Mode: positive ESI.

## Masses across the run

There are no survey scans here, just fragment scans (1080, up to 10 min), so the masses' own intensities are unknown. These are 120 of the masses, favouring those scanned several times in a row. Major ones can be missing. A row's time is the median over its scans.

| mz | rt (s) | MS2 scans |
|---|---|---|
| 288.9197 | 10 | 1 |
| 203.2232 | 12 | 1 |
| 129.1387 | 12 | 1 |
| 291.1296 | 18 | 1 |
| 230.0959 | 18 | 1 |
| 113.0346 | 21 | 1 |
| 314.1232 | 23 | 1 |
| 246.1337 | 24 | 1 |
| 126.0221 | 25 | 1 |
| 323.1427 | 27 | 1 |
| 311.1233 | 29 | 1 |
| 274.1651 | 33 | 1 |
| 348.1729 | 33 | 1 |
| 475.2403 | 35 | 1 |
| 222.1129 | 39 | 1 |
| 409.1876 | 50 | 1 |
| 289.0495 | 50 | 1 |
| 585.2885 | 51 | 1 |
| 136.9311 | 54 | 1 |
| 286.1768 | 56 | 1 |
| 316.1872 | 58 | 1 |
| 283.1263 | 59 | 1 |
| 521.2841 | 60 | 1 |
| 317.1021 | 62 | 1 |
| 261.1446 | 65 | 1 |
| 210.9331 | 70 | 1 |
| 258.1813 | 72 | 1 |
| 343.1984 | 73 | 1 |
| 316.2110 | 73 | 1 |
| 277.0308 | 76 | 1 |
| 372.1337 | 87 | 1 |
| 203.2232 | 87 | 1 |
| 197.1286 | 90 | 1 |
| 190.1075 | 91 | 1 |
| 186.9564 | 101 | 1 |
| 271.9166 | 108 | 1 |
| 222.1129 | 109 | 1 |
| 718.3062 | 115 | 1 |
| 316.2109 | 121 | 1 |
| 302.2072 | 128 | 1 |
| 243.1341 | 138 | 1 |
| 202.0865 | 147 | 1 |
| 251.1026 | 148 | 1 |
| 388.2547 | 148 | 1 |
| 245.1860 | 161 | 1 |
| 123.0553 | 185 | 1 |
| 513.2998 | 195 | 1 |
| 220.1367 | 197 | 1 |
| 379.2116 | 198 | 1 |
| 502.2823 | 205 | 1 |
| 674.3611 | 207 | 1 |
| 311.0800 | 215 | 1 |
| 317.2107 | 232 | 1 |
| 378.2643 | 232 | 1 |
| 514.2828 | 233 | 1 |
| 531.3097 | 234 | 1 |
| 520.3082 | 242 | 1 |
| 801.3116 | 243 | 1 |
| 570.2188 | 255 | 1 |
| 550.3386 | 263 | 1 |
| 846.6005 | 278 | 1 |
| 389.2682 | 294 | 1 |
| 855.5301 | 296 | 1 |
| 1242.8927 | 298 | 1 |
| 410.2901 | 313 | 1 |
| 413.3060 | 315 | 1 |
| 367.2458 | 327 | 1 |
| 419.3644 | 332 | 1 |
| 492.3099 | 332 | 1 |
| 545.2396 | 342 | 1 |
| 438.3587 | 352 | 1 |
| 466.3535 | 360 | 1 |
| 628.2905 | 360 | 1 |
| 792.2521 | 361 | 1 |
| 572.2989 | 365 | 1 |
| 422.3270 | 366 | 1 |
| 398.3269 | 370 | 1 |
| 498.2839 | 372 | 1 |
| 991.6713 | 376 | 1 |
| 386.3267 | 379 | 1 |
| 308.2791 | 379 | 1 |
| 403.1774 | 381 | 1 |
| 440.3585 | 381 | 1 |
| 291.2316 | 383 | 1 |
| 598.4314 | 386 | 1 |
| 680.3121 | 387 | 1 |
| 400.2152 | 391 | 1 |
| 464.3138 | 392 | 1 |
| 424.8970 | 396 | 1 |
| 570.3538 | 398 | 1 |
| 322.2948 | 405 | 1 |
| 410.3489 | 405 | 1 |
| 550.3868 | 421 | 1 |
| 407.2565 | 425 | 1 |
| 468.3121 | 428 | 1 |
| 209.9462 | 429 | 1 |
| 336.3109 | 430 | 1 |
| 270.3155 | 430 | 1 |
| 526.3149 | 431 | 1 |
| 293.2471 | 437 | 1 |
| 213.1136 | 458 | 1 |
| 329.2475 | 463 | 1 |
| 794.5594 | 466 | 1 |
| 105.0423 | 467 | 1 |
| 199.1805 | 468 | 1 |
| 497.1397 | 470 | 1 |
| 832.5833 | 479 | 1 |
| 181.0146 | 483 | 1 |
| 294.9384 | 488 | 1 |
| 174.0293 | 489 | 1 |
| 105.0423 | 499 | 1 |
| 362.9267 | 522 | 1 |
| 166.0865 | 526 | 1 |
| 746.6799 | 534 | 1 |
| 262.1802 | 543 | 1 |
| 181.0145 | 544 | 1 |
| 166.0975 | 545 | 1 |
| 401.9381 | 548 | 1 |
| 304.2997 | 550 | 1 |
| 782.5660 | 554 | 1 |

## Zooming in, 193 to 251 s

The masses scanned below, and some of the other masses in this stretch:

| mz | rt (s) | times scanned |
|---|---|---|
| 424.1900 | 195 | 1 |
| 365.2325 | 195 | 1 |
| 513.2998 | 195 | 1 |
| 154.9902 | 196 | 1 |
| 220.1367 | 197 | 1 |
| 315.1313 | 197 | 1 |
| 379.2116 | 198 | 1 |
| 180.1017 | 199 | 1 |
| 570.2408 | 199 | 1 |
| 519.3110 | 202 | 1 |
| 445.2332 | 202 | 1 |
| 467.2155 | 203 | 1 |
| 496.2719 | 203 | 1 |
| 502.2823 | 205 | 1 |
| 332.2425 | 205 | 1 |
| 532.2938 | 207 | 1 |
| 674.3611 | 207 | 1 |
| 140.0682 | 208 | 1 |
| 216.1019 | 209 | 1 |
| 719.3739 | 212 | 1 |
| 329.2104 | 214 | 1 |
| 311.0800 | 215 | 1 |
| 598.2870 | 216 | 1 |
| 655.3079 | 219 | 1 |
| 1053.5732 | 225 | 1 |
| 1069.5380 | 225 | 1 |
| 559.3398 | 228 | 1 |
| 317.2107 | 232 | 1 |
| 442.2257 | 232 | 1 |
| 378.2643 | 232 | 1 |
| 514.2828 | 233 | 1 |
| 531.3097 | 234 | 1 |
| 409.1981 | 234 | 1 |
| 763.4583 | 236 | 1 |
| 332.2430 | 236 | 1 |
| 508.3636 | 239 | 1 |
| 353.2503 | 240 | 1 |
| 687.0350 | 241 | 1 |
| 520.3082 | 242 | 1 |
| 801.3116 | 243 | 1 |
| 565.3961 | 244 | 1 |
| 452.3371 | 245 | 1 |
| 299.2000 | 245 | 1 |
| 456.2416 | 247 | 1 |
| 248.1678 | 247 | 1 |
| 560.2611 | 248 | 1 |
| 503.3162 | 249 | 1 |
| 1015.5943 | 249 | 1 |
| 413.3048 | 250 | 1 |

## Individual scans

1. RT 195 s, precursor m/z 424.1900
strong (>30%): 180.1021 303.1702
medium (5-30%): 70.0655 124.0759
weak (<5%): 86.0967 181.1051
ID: Candidate ion formulas, none certain: C20H30N3O5S+, score 0.69. Top candidate: [M+H]+ of C20H29N3O5S. Assuming C20H30N3O5S+: assigned product ions: 303.1702 C17H23N2O3+, 180.1021 C10H14NO2+, 124.0759 C7H10NO+, 86.0967 C5H12N+, 70.0655 C4H8N+. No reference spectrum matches.

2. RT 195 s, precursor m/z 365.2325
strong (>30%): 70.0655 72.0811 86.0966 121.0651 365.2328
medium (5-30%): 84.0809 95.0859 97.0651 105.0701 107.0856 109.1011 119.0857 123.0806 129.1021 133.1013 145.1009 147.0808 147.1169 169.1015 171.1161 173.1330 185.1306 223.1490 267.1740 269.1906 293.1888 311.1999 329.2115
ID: Losses from the precursor: 2 H2O to 329.2115. Fragments with one fitting formula: 173.1330 C13H17+, 147.1169 C11H15+, 145.1009 C11H13+, 133.1013 C10H13+, 123.0806 C8H11O+, 121.0651 C8H9O+, 119.0857 C9H11+, 109.1011 C8H13+, 107.0856 C8H11+, 105.0701 C8H9+, 97.0651 C6H9O+, 95.0859 C7H11+, 86.0966 C5H12N+, 84.0809 C5H10N+, 72.0811 C4H10N+, 70.0655 C4H8N+. Often a marker: 86.0966 (leucine or isoleucine immonium), 70.0655 (proline immonium); isomers are possible. No formula scored well. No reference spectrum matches.

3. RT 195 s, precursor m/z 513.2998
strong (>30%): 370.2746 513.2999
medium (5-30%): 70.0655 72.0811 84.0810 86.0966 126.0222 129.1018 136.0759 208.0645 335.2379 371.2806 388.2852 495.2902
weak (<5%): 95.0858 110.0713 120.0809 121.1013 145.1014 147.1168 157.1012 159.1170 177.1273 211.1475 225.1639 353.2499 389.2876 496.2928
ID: Best ion formula, uncertain: C26H45N2O6S+.
Annotated peaks: 70.0655 C4H8N+ | 72.0811 C4H10N+ | 84.0810 C5H10N+ | 86.0966 C5H12N+ | 95.0858 C7H11+ | 120.0809 C8H10N+ | 121.1013 C9H13+ | 126.0222 C2H8NO3S+ | 129.1018 C6H13N2O+ | 136.0759 C8H10NO+ | 145.1014 C11H13+ | 147.1168 C11H15+ | 157.1012 C12H13+ | 159.1170 C12H15+ | 177.1273 C12H17O+ | 208.0645 C7H14NO4S+ | 211.1475 C16H19+ | 225.1639 C17H21+ | 353.2499 C21H37O2S+ (loss of C5H8N2O4) | 370.2746 C24H36NO2+ | 388.2852 C24H38NO3+ (loss of C2H7NO3S) | 495.2902 C26H43N2O5S+ (loss of H2O) | 513.2999 C26H45N2O6S+ (precursor)

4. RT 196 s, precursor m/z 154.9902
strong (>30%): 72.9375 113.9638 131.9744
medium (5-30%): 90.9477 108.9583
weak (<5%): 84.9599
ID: Likely inorganic or metal-containing ion.

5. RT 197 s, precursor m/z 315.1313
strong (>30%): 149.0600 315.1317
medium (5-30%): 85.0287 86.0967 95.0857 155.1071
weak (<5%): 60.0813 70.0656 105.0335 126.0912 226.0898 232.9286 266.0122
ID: Ion C15H20N2NaO4+, likely [M+Na]+ of C15H20N2O4; structure open. Likely class: Carboxylic acids and derivatives. This ion alone may not settle the call.
Annotated peaks: 60.0813 C3H10N+ | 70.0656 C4H8N+ | 85.0287 C4H5O2+ | 86.0967 C5H12N+ | 95.0857 C7H11+ | 105.0335 C7H5O+ | 126.0912 C7H12NO+ (loss of C8H8NNaO3) | 149.0600 C9H9O2+ (loss of C6H11N2NaO2) | 155.1071 C9H15O2+ (loss of C6H5N2NaO2) | 315.1317 C15H20N2NaO4+ (precursor)

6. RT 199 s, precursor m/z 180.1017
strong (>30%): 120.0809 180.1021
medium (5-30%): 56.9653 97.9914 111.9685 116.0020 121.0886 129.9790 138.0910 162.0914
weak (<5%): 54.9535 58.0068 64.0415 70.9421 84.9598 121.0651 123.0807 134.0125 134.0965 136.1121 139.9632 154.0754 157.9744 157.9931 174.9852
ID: Ion formula C10H14NO2+; adduct and structure open.

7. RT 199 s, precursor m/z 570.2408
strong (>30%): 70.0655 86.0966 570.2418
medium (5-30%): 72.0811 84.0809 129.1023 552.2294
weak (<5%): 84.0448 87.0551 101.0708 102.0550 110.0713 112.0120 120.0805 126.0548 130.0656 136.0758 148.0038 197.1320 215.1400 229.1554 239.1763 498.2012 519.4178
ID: Losses from the precursor: H2O to 552.2294. Fragments with one fitting formula: 136.0758 C8H10NO+, 129.1023 C6H13N2O+, 120.0805 C8H10N+, 110.0713 C5H8N3+, 102.0550 C4H8NO2+, 101.0708 C4H9N2O+, 87.0551 C3H7N2O+, 86.0966 C5H12N+, 84.0809 C5H10N+, 72.0811 C4H10N+, 70.0655 C4H8N+. Often a marker: 86.0966 (leucine or isoleucine immonium), 84.0809 (lysine or pipecolate immonium), 70.0655 (proline immonium); isomers are possible. Candidate ion formulas, none certain: C24H36N5O11+, score 0.12. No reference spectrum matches.

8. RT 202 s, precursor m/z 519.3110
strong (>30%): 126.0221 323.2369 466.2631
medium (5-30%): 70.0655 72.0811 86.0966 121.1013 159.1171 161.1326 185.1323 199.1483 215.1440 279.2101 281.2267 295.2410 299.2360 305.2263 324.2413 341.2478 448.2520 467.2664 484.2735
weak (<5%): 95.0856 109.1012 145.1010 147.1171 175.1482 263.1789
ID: Ion C25H47N2O7S+, likely [M+NH4]+ of C25H43NO7S; structure open. Likely class: Steroids and steroid derivatives.
Annotated peaks: 70.0655 C4H8N+ | 72.0811 C4H10N+ | 86.0966 C5H12N+ | 95.0856 C7H11+ | 109.1012 C8H13+ | 121.1013 C9H13+ | 126.0221 C2H8NO3S+ | 145.1010 C11H13+ | 147.1171 C11H15+ | 159.1171 C12H15+ | 161.1326 C12H17+ | 175.1482 C13H19+ | 185.1323 C14H17+ | 199.1483 C15H19+ | 215.1440 C15H19O+ | 281.2267 C21H29+ | 341.2478 C23H33O2+ | 448.2520 C25H38NO4S+ | 466.2631 C25H40NO5S+ (loss of 2 H2O + NH3) | 484.2735 C25H42NO6S+ (loss of H2O + NH3)
Chance of each structure for C25H43NO7S [M+NH4]+: CC(CC(=O)NCCS(=O)(=O)O)C1CCC2C3C(O)C(O)C4CC(O)CCC4(C)C3CCC12C (in silico): 0.10 | CC(CC(=O)NCCS(=O)(=O)O)C1CCC2C3C(O)CC4CC(O)CCC4(C)C3CC(O)C12C: 0.08 | something else: 0.82

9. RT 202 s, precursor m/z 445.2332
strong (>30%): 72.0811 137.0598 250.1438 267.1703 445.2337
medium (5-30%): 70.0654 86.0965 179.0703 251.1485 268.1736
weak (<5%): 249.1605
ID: [M+H]+ of C24H32N2O6; best candidate, uncertain: JBIR-94, COc1cc(CCC(=O)NCCCCNC(=O)CCc2ccc(O)c(OC)c2)ccc1O. Likely class: Phenols.
Annotated peaks: 70.0654 C4H8N+ | 72.0811 C4H10N+ | 86.0965 C5H12N+ | 137.0598 C8H9O2+ | 179.0703 C10H11O3+ | 249.1605 C14H21N2O2+ (loss of C10H12O4) | 250.1438 C14H20NO3+ (loss of C10H13NO3) | 267.1703 C14H23N2O3+ (loss of C10H10O3) | 445.2337 C24H33N2O6+ (precursor)
Chance of each structure for C24H32N2O6 [M+H]+: JBIR-94, COc1cc(CCC(=O)NCCCCNC(=O)CCc2ccc(O)c(OC)c2)ccc1O: 0.70 | something else: 0.30

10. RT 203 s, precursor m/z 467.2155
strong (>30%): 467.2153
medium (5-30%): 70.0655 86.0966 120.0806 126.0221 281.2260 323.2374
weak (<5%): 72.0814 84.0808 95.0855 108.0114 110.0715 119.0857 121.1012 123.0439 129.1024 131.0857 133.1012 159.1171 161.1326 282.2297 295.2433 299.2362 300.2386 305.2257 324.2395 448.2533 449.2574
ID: Elutes with scan 9, and together they fit one molecule, C24H32N2O6, as [M+H]+ there and [M+Na]+ here. The ion is then C24H32N2NaO6+.
Annotated peaks: 70.0655 C4H8N+ | 72.0814 C4H10N+ | 84.0808 C5H10N+ | 86.0966 C5H12N+ | 95.0855 C7H11+ | 119.0857 C9H11+ | 120.0806 C8H10N+ | 121.1012 C9H13+ | 123.0439 C7H7O2+ | 129.1024 C6H13N2O+ | 131.0857 C10H11+ | 133.1012 C10H13+ | 159.1171 C12H15+ | 161.1326 C12H17+ | 281.2260 C21H29+ (loss of C3H3N2NaO6) | 295.2433 C22H31+ (loss of C2HN2NaO6) | 323.2374 C23H31O+ (loss of CHN2NaO5) | 467.2153 C24H32N2NaO6+ (precursor)

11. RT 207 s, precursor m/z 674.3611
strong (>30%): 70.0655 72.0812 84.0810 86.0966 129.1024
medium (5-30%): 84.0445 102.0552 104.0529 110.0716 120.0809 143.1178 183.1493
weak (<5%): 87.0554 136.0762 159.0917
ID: Fragments with one fitting formula: 129.1024 C6H13N2O+, 120.0809 C8H10N+, 110.0716 C5H8N3+, 102.0552 C4H8NO2+, 86.0966 C5H12N+, 84.0810 C5H10N+, 84.0445 C4H6NO+, 72.0812 C4H10N+, 70.0655 C4H8N+. Often a marker: 120.0809 (phenylalanine immonium), 86.0966 (leucine or isoleucine immonium), 84.0810 (lysine or pipecolate immonium); isomers are possible. No formula scored well. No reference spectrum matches.

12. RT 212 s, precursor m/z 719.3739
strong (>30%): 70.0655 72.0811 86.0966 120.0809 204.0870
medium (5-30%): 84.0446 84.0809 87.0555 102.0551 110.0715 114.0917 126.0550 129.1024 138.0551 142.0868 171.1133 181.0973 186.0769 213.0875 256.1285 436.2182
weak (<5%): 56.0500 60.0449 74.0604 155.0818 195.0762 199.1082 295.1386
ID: Fragments with one fitting formula: 171.1133 C8H15N2O2+, 142.0868 C7H12NO2+, 138.0551 C7H8NO2+, 129.1024 C6H13N2O+, 126.0550 C6H8NO2+, 120.0809 C8H10N+, 114.0917 C6H12NO+, 110.0715 C5H8N3+, 102.0551 C4H8NO2+, 87.0555 C3H7N2O+, 86.0966 C5H12N+, 84.0809 C5H10N+, 84.0446 C4H6NO+, 72.0811 C4H10N+, 70.0655 C4H8N+. Often a marker: 120.0809 (phenylalanine immonium), 86.0966 (leucine or isoleucine immonium), 84.0809 (lysine or pipecolate immonium); isomers are possible. No formula scored well. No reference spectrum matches.

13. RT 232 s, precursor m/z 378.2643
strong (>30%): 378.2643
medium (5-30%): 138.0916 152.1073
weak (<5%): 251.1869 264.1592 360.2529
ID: Ion formula C22H36NO4+; adduct and structure open.
Annotated peaks: 138.0916 C8H12NO+ | 152.1073 C9H14NO+ | 264.1592 C15H22NO3+ (loss of C7H14O) | 360.2529 C22H34NO3+ (loss of H2O) | 378.2643 C22H36NO4+ (precursor)

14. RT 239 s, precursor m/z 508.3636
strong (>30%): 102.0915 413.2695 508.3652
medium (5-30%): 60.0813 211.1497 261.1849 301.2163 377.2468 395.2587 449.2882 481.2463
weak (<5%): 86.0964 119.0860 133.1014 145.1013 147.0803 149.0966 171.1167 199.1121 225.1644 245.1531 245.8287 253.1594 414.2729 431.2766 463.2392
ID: Best ion formula, uncertain: C29H50NO6+.
Annotated peaks: 60.0813 C3H10N+ | 86.0964 C5H12N+ | 102.0915 C5H12NO+ | 119.0860 C9H11+ | 133.1014 C10H13+ | 145.1013 C11H13+ | 147.0803 C10H11O+ | 149.0966 C10H13O+ | 171.1167 C13H15+ | 199.1121 C14H15O+ | 225.1644 C17H21+ | 245.1531 C16H21O2+ | 253.1594 C18H21O+ | 261.1849 C17H25O2+ | 301.2163 C20H29O2+ | 377.2468 C26H33O2+ | 395.2587 C26H35O3+ | 413.2695 C26H37O4+ | 508.3652 C29H50NO6+ (precursor)

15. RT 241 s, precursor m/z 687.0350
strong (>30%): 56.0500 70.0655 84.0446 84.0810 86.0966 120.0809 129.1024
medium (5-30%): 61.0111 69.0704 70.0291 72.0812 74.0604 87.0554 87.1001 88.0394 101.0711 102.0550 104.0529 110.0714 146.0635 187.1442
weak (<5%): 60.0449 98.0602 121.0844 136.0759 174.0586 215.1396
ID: Fragments with one fitting formula: 129.1024 C6H13N2O+, 120.0809 C8H10N+, 110.0714 C5H8N3+, 102.0550 C4H8NO2+, 101.0711 C4H9N2O+, 88.0394 C3H6NO2+, 87.0554 C3H7N2O+, 86.0966 C5H12N+, 84.0810 C5H10N+, 84.0446 C4H6NO+, 74.0604 C3H8NO+, 72.0812 C4H10N+, 70.0655 C4H8N+, 70.0291 C3H4NO+, 69.0704 C5H9+, 56.0500 C3H6N+. Often a marker: 120.0809 (phenylalanine immonium), 86.0966 (leucine or isoleucine immonium), 84.0810 (lysine or pipecolate immonium); isomers are possible. No formula scored well. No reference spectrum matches.

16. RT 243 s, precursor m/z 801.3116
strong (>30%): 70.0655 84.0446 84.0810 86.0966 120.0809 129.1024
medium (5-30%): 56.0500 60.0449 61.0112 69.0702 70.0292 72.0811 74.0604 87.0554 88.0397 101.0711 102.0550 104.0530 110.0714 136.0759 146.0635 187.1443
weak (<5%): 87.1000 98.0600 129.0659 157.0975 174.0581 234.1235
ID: Fragments with one fitting formula: 136.0759 C8H10NO+, 129.1024 C6H13N2O+, 120.0809 C8H10N+, 110.0714 C5H8N3+, 102.0550 C4H8NO2+, 101.0711 C4H9N2O+, 88.0397 C3H6NO2+, 87.0554 C3H7N2O+, 86.0966 C5H12N+, 84.0810 C5H10N+, 84.0446 C4H6NO+, 74.0604 C3H8NO+, 72.0811 C4H10N+, 70.0655 C4H8N+, 70.0292 C3H4NO+, 69.0702 C5H9+, 60.0449 C2H6NO+, 56.0500 C3H6N+. Often a marker: 120.0809 (phenylalanine immonium), 86.0966 (leucine or isoleucine immonium), 84.0810 (lysine or pipecolate immonium); isomers are possible. No formula scored well. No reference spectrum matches.

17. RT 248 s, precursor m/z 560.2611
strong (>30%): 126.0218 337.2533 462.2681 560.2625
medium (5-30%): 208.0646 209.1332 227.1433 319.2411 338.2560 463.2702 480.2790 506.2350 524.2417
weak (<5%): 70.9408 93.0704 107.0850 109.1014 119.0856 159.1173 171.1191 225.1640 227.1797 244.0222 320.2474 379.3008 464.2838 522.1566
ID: Losses from the precursor: 2 H2O to 524.2417. Fragments with one fitting formula: 159.1173 C12H15+, 119.0856 C9H11+, 107.0850 C8H11+, 93.0704 C7H9+. Candidate ion formulas, none certain: C29H42N3O4S2+, score 0.11. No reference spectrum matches.

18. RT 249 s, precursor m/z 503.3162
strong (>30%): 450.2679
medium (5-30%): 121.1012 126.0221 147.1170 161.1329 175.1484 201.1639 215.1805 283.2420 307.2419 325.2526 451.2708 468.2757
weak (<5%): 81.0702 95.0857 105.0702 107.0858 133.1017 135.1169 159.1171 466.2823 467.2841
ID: [M+NH4]+ of C25H43NO6S; best candidate, uncertain: CC(CC(=O)NCCS(=O)(=O)O)C1CCC2C3C(O)CC4CC(O)CCC4(C)C3CCC12C. Likely class: Steroids and steroid derivatives.
Annotated peaks: 81.0702 C6H9+ | 95.0857 C7H11+ | 105.0702 C8H9+ | 107.0858 C8H11+ | 121.1012 C9H13+ | 126.0221 C2H8NO3S+ | 133.1017 C10H13+ | 135.1169 C10H15+ | 147.1170 C11H15+ | 159.1171 C12H15+ | 161.1329 C12H17+ | 175.1484 C13H19+ | 201.1639 C15H21+ | 215.1805 C16H23+ | 325.2526 C23H33O+ | 450.2679 C25H40NO4S+ (loss of 2 H2O + NH3)
Chance of each structure for C25H43NO6S [M+NH4]+: CC(CC(=O)NCCS(=O)(=O)O)C1CCC2C3C(O)CC4CC(O)CCC4(C)C3CCC12C: 0.60 | CC(CC(=O)NCCS(=O)(=O)O)C1CCC2C1C(C)CC1C2C(O)CC2CC(O)CCC21C: 0.08 | something else: 0.32

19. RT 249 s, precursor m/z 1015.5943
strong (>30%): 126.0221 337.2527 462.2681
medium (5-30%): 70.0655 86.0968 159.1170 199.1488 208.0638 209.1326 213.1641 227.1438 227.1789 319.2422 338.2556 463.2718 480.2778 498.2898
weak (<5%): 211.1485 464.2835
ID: Fragments with one fitting formula: 159.1170 C12H15+, 86.0968 C5H12N+, 70.0655 C4H8N+. No formula scored well. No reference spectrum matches.

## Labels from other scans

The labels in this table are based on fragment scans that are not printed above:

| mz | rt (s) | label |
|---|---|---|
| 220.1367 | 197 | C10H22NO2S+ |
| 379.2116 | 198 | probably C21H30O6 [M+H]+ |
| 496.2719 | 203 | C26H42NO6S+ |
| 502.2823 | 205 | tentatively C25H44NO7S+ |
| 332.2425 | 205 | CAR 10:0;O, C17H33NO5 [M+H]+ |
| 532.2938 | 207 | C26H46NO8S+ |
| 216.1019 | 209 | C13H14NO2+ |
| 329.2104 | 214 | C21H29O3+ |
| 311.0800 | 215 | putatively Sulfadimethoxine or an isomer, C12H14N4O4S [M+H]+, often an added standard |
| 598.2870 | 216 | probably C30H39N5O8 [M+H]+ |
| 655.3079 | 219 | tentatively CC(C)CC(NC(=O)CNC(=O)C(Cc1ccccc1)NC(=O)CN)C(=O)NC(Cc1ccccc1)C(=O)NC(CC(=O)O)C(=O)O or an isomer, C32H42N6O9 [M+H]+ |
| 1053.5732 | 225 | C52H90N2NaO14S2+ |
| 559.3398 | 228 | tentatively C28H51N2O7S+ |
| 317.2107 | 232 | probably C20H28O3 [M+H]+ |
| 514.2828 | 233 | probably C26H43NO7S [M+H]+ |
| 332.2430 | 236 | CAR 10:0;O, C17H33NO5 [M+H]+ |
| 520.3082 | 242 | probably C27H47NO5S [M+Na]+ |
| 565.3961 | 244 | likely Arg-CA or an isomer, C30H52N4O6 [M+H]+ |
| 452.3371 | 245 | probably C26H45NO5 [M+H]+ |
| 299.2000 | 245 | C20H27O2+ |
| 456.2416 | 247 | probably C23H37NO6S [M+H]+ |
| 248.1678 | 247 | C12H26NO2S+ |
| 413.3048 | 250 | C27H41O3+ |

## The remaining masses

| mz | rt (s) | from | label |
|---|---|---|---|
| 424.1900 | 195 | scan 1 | no label |
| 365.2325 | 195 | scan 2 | no label |
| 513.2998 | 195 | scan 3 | tentatively C26H45N2O6S+ |
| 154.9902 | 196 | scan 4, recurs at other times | probably an inorganic or metal-containing ion (perhaps background, or a peak's tail) |
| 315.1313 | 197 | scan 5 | probably C15H20N2O4 [M+Na]+ |
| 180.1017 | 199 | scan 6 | probably C10H14NO2+ |
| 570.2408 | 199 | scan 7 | no label |
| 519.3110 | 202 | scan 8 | probably C25H43NO7S [M+NH4]+ |
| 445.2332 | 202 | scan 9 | tentatively JBIR-94, C24H32N2O6 [M+H]+ |
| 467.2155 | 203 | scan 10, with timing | probably [M+Na]+ of the molecule that gives 445.2332 (tentatively JBIR-94) |
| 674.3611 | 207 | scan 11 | no label |
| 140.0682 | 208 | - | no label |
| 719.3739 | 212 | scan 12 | no label |
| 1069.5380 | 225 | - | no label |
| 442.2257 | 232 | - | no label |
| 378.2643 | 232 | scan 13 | C22H36NO4+ |
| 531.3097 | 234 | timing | probably [M+NH4]+ of the molecule that gives 514.2828 (C26H43NO7S) |
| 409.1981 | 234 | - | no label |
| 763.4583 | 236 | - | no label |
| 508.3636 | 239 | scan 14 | tentatively C29H50NO6+ |
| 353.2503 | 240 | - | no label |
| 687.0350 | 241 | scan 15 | no label |
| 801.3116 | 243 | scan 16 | no label |
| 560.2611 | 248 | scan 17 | no label |
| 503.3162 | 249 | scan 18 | tentatively CC(CC(=O)NCCS(=O)(=O)O)C1CCC2C3C(O)CC4CC(O)CCC4(C)C3CCC12C, C25H43NO6S [M+NH4]+ |
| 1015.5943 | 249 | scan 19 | no label |

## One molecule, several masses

- At 202 s, 2 masses probably come from one molecule, tentatively JBIR-94 (C24H32N2O6): 445.2332 [M+H]+ and 467.2155 [M+Na]+.
- At 233 s, 2 masses probably come from one molecule, C26H43NO7S: 514.2828 [M+H]+ and 531.3097 [M+NH4]+.